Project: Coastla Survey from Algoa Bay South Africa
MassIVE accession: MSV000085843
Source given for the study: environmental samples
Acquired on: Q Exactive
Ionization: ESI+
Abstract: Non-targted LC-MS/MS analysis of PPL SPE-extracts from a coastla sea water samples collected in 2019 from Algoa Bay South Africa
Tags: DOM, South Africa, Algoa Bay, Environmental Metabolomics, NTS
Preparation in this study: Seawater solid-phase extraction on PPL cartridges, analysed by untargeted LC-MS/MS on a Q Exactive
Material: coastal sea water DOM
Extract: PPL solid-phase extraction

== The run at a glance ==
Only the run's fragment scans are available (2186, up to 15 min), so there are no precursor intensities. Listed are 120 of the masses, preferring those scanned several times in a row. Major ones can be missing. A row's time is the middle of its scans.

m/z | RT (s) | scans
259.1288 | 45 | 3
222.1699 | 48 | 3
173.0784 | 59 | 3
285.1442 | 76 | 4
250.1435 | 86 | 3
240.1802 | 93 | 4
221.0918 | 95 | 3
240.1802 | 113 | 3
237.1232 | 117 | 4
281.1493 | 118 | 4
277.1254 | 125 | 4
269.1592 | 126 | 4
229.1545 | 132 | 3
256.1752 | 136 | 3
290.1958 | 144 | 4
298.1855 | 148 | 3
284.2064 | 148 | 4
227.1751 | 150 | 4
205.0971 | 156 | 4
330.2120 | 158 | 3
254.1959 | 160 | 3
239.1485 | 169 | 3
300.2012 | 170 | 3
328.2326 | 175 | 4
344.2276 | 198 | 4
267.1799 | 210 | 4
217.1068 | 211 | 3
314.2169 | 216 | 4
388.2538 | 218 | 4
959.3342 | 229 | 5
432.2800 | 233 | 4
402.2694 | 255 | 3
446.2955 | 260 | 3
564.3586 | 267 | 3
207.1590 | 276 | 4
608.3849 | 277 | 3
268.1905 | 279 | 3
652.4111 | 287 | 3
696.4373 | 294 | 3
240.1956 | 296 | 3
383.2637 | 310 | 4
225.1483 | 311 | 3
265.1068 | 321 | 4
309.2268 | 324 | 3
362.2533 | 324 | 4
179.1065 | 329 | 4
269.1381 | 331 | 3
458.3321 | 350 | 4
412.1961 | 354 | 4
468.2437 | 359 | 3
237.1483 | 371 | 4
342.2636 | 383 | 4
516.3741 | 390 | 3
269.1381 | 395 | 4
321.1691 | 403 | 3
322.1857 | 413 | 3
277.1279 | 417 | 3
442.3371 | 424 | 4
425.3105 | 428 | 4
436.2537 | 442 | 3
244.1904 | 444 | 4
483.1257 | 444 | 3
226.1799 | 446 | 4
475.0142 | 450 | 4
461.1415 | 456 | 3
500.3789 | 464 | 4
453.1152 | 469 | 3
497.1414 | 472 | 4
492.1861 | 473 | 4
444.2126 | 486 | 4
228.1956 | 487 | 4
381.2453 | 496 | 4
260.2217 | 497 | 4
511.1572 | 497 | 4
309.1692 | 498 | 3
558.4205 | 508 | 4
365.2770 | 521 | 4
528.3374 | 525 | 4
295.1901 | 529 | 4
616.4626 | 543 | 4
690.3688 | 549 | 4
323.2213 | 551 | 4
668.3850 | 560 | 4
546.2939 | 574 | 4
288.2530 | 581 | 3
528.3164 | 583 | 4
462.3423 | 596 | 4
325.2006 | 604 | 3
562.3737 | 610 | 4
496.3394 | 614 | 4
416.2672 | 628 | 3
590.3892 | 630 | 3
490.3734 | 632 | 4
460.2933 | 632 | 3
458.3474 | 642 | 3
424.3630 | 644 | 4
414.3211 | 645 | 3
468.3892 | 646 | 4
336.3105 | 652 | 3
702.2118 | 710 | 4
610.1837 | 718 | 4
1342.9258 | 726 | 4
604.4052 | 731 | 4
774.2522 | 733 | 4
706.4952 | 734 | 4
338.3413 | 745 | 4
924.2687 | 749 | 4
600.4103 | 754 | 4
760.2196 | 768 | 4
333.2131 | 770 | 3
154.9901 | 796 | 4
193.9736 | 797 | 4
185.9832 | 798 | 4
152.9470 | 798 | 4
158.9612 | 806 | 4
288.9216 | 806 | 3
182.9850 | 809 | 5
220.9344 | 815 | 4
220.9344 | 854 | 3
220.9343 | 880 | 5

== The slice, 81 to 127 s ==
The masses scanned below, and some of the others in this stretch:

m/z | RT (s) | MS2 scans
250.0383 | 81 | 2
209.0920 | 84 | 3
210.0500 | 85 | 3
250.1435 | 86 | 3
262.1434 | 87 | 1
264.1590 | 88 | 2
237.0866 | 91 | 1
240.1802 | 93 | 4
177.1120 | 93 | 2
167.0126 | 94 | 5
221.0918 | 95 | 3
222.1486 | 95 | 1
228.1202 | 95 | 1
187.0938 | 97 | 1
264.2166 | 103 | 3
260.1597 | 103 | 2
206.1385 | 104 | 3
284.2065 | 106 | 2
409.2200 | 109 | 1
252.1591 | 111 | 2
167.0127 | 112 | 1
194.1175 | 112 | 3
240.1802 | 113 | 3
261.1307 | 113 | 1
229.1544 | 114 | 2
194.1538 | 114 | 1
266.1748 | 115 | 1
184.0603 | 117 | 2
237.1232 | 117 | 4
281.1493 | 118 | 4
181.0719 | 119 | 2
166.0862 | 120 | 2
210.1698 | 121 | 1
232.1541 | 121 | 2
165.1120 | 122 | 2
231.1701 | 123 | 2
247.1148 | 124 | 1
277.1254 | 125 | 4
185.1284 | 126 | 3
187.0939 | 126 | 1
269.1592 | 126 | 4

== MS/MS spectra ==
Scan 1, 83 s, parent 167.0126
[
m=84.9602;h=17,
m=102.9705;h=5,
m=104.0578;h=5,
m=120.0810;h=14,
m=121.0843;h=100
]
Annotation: Reads as inorganic or metal-containing ion. This scan alone may not settle the call.

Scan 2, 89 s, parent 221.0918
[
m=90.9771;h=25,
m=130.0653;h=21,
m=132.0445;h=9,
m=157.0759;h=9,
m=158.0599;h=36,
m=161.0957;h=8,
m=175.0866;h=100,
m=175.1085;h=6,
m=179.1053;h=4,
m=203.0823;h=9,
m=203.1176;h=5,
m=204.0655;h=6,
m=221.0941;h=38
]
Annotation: Tentatively Oxindolylalanine, NC(CC1C(=O)Nc2ccccc21)C(=O)O (C11H12N2O3, [M+H]+).
Structure candidates for C11H12N2O3 [M+H]+, most likely first: 61% Oxindolylalanine, NC(CC1C(=O)Nc2ccccc21)C(=O)O; 4% O=C(O)C1CC2c3ccccc3NOC2N1; 4% 2-(3-amino-2-oxo-3,4-dihydro-1H-quinolin-4-yl)acetic acid, NC1C(=O)Nc2ccccc2C1CC(=O)O; 3% O=C(O)C1CC2(O)c3ccccc3NC2N1; 28% something else
Peak formulas, by exact mass: 130.0653 C9H8N+ loss of C2H5NO3; 132.0445 C8H6NO+ loss of C3H7NO2; 157.0759 C10H9N2+ loss of CH2O2 + H2O; 158.0599 C10H8NO+ loss of CH5NO2; 175.0866 C10H11N2O+ loss of CH2O2; 203.0823 C11H11N2O2+ loss of H2O; 204.0655 C11H10NO3+ loss of NH3; 221.0941 precursor

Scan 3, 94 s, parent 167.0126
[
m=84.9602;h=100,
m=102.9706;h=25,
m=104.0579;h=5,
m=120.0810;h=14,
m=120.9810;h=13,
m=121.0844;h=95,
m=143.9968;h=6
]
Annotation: Reads as inorganic or metal-containing ion. This scan alone may not settle the call.

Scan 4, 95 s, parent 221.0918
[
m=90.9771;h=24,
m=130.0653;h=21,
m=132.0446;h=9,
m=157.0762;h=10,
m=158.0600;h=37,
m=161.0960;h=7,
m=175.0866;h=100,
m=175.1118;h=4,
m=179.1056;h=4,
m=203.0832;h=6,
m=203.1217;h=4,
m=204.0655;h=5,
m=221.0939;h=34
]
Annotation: Tentatively Oxindolylalanine, NC(CC1C(=O)Nc2ccccc21)C(=O)O (C11H12N2O3, [M+H]+).
Structure candidates for C11H12N2O3 [M+H]+, most likely first: 61% Oxindolylalanine, NC(CC1C(=O)Nc2ccccc21)C(=O)O; 4% O=C(O)C1CC2c3ccccc3NOC2N1; 4% 2-(3-amino-2-oxo-3,4-dihydro-1H-quinolin-4-yl)acetic acid, NC1C(=O)Nc2ccccc2C1CC(=O)O; 3% O=C(O)C1CC2(O)c3ccccc3NC2N1; 28% something else
Peak formulas, by exact mass: 130.0653 C9H8N+ loss of C2H5NO3; 132.0446 C8H6NO+ loss of C3H7NO2; 157.0762 C10H9N2+ loss of CH2O2 + H2O; 158.0600 C10H8NO+ loss of CH5NO2; 175.0866 C10H11N2O+ loss of CH2O2; 204.0655 C11H10NO3+ loss of NH3; 221.0939 precursor

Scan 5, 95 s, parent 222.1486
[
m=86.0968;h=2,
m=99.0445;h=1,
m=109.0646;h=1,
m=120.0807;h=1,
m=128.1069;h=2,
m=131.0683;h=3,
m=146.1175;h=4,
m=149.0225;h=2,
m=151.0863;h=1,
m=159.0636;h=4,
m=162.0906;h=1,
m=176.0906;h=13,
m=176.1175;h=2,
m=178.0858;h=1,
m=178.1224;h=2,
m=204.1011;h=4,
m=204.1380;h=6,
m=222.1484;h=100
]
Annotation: Best ion formula, uncertain: C13H20NO2+.

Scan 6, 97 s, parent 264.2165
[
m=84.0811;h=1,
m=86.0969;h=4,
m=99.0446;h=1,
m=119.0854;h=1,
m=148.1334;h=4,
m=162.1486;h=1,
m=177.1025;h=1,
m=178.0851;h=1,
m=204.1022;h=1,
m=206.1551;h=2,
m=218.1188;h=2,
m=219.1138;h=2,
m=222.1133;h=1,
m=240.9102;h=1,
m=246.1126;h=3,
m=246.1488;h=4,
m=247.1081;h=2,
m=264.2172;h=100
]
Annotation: Low-mass fragments fit 148.1334 C7H18NO2+, 86.0969 C5H12N+. Possible markers: 86.0969 (leucine or isoleucine immonium). Formula: undetermined. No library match.

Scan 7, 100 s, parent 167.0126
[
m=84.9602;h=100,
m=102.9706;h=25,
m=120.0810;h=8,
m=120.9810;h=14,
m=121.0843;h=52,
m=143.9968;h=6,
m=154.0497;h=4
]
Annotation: Reads as inorganic or metal-containing ion. This scan alone may not settle the call.

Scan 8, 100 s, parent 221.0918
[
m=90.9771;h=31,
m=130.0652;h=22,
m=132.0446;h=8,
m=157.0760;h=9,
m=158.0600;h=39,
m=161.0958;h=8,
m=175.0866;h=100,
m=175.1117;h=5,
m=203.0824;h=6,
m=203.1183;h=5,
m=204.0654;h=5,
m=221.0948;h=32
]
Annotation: Tentatively Oxindolylalanine, NC(CC1C(=O)Nc2ccccc21)C(=O)O (C11H12N2O3, [M+H]+).
Structure candidates for C11H12N2O3 [M+H]+, most likely first: 61% Oxindolylalanine, NC(CC1C(=O)Nc2ccccc21)C(=O)O; 4% O=C(O)C1CC2c3ccccc3NOC2N1; 4% 2-(3-amino-2-oxo-3,4-dihydro-1H-quinolin-4-yl)acetic acid, NC1C(=O)Nc2ccccc2C1CC(=O)O; 3% O=C(O)C1CC2(O)c3ccccc3NC2N1; 28% something else
Peak formulas, by exact mass: 130.0652 C9H8N+ loss of C2H5NO3; 132.0446 C8H6NO+ loss of C3H7NO2; 157.0760 C10H9N2+ loss of CH2O2 + H2O; 158.0600 C10H8NO+ loss of CH5NO2; 175.0866 C10H11N2O+ loss of CH2O2; 203.0824 C11H11N2O2+ loss of H2O; 204.0654 C11H10NO3+ loss of NH3; 221.0948 precursor

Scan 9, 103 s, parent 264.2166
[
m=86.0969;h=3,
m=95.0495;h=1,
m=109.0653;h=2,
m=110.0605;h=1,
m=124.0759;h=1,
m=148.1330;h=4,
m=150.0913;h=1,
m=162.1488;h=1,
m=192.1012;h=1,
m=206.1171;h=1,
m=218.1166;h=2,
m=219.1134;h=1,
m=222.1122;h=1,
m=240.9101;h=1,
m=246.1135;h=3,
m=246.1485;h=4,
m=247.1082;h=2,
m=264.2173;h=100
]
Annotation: Low-mass fragments fit 162.1488 C8H20NO2+, 148.1330 C7H18NO2+, 86.0969 C5H12N+. Possible markers: 86.0969 (leucine or isoleucine immonium). Formula: undetermined. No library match.

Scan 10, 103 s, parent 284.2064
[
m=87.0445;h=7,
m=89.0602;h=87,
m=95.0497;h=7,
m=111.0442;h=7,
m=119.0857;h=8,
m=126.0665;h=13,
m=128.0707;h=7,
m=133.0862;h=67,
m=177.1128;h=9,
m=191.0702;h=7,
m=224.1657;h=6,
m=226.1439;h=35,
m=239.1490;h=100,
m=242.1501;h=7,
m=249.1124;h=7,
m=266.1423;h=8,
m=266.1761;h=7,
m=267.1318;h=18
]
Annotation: Likely formula C12H26O6 ([M+NH4]+, ion C12H30NO6+).
Peak formulas, by exact mass: 87.0445 C4H7O2+; 89.0602 C4H9O2+; 95.0497 C6H7O+; 111.0442 C6H7O2+; 119.0857 C9H11+; 133.0862 C6H13O3+; 239.1490 C10H23O6+ loss of C2H7N

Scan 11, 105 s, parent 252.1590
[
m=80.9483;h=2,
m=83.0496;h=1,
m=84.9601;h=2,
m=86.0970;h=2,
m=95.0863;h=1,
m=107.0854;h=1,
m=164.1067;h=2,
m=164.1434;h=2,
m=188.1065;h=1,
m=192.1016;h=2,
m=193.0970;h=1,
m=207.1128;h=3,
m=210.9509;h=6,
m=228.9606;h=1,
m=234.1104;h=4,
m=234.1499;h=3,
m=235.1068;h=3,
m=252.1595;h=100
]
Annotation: Best ion formula, uncertain: C14H22NO3+.

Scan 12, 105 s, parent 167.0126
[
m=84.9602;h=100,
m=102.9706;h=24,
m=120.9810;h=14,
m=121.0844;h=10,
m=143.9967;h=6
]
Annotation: Reads as inorganic or metal-containing ion.

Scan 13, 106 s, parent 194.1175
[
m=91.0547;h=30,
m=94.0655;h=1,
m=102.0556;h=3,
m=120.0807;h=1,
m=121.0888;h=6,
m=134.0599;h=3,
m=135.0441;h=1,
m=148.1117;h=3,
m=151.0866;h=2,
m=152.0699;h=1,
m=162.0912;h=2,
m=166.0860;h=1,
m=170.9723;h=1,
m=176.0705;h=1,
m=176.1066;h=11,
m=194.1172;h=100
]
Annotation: Likely formula C11H15NO2 ([M+H]+, ion C11H16NO2+).
Peak formulas, by exact mass: 91.0547 C7H7+ loss of C4H9NO2; 94.0655 C6H8N+ loss of C5H8O2; 102.0556 C4H8NO2+ loss of C7H8; 120.0807 C8H10N+ loss of C3H6O2; 121.0888 C8H11N+•; 134.0599 C8H8NO+ loss of C3H8O; 135.0441 C8H7O2+ loss of C3H9N; 148.1117 C10H14N+ loss of CH2O2; 162.0912 C10H12NO+ loss of CH4O; 166.0860 C9H12NO2+ loss of C2H4; 176.1066 C11H14NO+ loss of H2O; 194.1172 precursor

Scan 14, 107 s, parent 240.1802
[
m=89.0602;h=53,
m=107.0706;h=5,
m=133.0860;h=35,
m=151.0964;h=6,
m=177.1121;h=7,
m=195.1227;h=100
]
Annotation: [M+NH4]+ of C10H22O5, probably 3,6,9,12-Tetraoxatetradecan-1-ol, CCOCCOCCOCCOCCO. Class: Organooxygen compounds.
Structure candidates for C10H22O5 [M+NH4]+, most likely first: 73% 3,6,9,12-Tetraoxatetradecan-1-ol, CCOCCOCCOCCOCCO; 27% something else
Peak formulas, by exact mass: 89.0602 C4H9O2+; 107.0706 C4H11O3+ (piece *OCCOCCO); 151.0964 C6H15O4+ (piece *OCCOCCOCCO); 177.1121 C8H17O4+; 195.1227 C8H19O5+ loss of C2H7N

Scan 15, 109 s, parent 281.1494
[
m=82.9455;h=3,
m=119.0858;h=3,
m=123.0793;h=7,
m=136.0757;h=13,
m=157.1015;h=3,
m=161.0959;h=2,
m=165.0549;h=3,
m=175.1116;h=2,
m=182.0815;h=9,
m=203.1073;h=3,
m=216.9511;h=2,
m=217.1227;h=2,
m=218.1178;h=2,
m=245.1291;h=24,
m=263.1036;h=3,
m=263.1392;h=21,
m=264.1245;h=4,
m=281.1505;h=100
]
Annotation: The ion is C14H21N2O4+. This scan alone may not settle the call.
Peak formulas, by exact mass: 119.0858 C9H11+ loss of C5H10N2O4; 136.0757 C8H10NO+ loss of C6H11NO3; 157.1015 C12H13+ loss of C2H8N2O4; 161.0959 C11H13O+ loss of C3H8N2O3; 165.0549 C9H9O3+ loss of C5H12N2O; 175.1116 C12H15O+ loss of C2H6N2O3; 182.0815 C9H12NO3+ loss of C5H9NO; 203.1073 C13H15O2+ loss of CH6N2O2; 218.1178 C13H16NO2+ loss of CH5NO2; 245.1291 C14H17N2O2+ loss of 2 H2O; 263.1392 C14H19N2O3+ loss of H2O; 264.1245 C14H18NO4+ loss of NH3; 281.1505 precursor

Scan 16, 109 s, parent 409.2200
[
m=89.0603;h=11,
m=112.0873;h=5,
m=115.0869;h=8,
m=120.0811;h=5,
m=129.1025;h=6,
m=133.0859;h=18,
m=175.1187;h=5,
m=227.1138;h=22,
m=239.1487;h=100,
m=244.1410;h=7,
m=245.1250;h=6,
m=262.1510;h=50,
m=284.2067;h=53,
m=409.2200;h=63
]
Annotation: Low-mass fragments fit 133.0859 C6H13O3+, 129.1025 C6H13N2O+, 115.0869 C5H11N2O+, 89.0603 C4H9O2+. Possible markers: 133.0859 (polyethylene glycol unit). Formula: undetermined. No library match.

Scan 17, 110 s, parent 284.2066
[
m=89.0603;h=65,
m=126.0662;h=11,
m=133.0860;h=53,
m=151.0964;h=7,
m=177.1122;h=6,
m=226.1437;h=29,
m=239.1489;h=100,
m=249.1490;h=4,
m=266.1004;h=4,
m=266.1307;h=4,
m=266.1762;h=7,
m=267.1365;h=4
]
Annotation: Likely formula C12H26O6 ([M+NH4]+, ion C12H30NO6+). Class: Organooxygen compounds.
Structure candidates for C12H26O6 [M+NH4]+, most likely first: 41% 3,6,9,12,15-Pentaoxaheptadecan-1-ol, CCOCCOCCOCCOCCOCCO; 59% something else
Peak formulas, by exact mass: 89.0603 C4H9O2+; 133.0860 C6H13O3+; 151.0964 C6H15O4+ loss of C6H15NO2; 239.1489 C10H23O6+ loss of C2H7N

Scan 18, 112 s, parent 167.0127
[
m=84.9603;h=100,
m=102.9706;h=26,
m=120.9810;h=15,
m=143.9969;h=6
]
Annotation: Reads as inorganic or metal-containing ion.

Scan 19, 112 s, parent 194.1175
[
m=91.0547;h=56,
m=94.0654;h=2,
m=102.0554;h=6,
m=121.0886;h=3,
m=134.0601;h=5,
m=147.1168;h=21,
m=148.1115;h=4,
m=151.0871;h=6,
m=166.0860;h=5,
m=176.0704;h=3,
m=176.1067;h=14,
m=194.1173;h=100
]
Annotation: Likely formula C11H15NO2 ([M+H]+, ion C11H16NO2+).
Peak formulas, by exact mass: 91.0547 C7H7+ loss of C4H9NO2; 94.0654 C6H8N+ loss of C5H8O2; 102.0554 C4H8NO2+ loss of C7H8; 134.0601 C8H8NO+ loss of C3H8O; 148.1115 C10H14N+ loss of CH2O2; 166.0860 C9H12NO2+ loss of C2H4; 176.1067 C11H14NO+ loss of H2O; 194.1173 precursor

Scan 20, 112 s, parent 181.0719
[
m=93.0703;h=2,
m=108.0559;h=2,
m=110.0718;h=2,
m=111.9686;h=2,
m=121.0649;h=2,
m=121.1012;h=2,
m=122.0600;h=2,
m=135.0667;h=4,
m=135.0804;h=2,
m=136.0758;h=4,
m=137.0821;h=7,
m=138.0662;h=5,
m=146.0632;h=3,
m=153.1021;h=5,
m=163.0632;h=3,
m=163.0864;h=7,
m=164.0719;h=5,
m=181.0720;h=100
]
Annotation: Likely formula C7H8N4O2 ([M+H]+, ion C7H9N4O2+).

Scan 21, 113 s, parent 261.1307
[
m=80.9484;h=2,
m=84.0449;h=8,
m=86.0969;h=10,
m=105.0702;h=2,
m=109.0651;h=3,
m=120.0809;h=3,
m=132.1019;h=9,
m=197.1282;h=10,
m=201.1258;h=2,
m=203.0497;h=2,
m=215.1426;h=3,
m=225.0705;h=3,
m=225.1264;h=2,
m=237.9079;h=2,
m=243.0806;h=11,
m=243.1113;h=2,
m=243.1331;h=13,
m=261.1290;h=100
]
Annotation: Low-mass fragments fit 132.1019 C6H14NO2+, 120.0809 C8H10N+, 109.0651 C7H9O+, 105.0702 C8H9+, 86.0969 C5H12N+, 84.0449 C4H6NO+. Possible markers: 120.0809 (phenylalanine immonium), 86.0969 (leucine or isoleucine immonium), 84.0449 (glutamate or glutamine fragment). Formula: undetermined. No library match.

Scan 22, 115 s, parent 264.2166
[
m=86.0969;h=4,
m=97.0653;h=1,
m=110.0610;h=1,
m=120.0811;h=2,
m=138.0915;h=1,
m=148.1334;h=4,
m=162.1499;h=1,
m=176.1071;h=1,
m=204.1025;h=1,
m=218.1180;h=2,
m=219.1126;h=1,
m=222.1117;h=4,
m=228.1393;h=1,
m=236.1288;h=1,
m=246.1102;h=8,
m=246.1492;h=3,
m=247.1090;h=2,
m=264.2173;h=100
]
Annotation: Low-mass fragments fit 148.1334 C7H18NO2+, 86.0969 C5H12N+. Possible markers: 86.0969 (leucine or isoleucine immonium). Formula: undetermined. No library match.

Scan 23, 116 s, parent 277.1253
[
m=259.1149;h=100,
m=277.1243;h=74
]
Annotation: Neutral losses: H2O to 259.1149. Formula candidates: C16H21O2S+ 0.89. The first would be C16H20O2S as [M+H]+. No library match.

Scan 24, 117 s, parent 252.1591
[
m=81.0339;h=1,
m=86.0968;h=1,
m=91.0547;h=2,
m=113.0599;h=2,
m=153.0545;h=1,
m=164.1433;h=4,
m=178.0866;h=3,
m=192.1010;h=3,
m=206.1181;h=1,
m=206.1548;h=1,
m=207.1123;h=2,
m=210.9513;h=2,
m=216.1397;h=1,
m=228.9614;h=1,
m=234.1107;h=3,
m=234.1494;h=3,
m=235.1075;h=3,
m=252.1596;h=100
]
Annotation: Best ion formula, uncertain: C14H22NO3+.
Peak formulas, by exact mass: 81.0339 C5H5O+ loss of C9H17NO2; 86.0968 C5H12N+ loss of C9H10O3; 91.0547 C7H7+ loss of C7H15NO3; 113.0599 C6H9O2+ loss of C8H13NO; 153.0545 C8H9O3+ loss of C6H13N; 164.1433 C11H18N+ loss of C3H4O3; 178.0866 C10H12NO2+ loss of C4H10O; 206.1181 C12H16NO2+ loss of C2H6O; 206.1548 C13H20NO+ loss of CH2O2; 216.1397 C14H18NO+ loss of 2 H2O; 234.1494 C14H20NO2+ loss of H2O; 252.1596 precursor

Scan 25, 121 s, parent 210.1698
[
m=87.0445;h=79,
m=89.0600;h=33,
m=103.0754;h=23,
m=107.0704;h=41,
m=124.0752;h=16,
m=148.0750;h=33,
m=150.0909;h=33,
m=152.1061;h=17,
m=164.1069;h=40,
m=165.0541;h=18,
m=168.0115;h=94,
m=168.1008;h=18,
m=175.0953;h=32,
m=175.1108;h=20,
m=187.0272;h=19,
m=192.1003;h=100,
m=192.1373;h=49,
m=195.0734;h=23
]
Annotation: The ion is C9H24NO4+. This scan alone may not settle the call.

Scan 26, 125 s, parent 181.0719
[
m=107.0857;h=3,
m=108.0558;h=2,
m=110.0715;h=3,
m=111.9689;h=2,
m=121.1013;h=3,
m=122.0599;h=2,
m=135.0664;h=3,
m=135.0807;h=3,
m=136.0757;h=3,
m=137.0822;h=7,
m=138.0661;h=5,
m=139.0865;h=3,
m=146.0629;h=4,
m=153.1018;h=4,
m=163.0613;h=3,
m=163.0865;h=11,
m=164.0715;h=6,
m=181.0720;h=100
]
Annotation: Likely formula C7H8N4O2 ([M+H]+, ion C7H9N4O2+).

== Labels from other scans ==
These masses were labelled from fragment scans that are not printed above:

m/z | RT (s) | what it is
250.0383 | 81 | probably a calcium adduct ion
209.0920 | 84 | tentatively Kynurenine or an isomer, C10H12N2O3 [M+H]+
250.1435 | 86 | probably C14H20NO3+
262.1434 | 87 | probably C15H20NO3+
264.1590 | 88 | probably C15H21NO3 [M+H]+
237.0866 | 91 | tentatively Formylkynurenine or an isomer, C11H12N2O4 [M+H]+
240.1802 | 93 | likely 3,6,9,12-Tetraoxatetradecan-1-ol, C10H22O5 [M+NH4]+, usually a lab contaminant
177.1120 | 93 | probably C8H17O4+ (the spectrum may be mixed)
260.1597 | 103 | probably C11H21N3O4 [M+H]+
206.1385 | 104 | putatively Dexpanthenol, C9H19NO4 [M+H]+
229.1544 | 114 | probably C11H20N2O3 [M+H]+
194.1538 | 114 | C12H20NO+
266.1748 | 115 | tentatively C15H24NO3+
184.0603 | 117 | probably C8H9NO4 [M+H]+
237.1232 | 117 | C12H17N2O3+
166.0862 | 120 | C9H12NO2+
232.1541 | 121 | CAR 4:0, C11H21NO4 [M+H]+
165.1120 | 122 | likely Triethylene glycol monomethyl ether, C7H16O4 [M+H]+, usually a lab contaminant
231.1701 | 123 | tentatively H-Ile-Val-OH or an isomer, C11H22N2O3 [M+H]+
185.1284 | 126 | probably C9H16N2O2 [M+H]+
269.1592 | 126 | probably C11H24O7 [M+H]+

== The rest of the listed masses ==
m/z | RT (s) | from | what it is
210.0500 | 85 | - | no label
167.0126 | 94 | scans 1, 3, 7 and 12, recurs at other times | probably an inorganic or metal-containing ion (perhaps background, or a peak's tail)
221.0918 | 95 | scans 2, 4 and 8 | tentatively Oxindolylalanine, C11H12N2O3 [M+H]+
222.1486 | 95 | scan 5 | tentatively C13H20NO2+
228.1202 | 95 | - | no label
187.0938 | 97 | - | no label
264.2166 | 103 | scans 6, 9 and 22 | no label
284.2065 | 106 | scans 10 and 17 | probably C12H26O6 [M+NH4]+
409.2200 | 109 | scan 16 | no label
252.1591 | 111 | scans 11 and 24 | tentatively C14H22NO3+
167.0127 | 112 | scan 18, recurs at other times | probably an inorganic or metal-containing ion (perhaps background, or a peak's tail)
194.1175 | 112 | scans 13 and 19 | probably C11H15NO2 [M+H]+
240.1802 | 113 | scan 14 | likely 3,6,9,12-Tetraoxatetradecan-1-ol, C10H22O5 [M+NH4]+, usually a lab contaminant
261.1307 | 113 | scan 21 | no label
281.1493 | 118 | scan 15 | probably C14H21N2O4+
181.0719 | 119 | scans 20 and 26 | probably C7H8N4O2 [M+H]+
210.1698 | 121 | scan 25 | probably C9H24NO4+
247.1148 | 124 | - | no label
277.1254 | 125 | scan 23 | no label
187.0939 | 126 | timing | probably [M+Na]+ of the molecule that gives 165.1120 (likely Triethylene glycol monomethyl ether), usually a lab contaminant

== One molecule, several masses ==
- At 122 s, 2 masses probably come from one molecule, likely Triethylene glycol monomethyl ether (C7H16O4), usually a lab contaminant: 165.1120 [M+H]+ and 187.0939 [M+Na]+.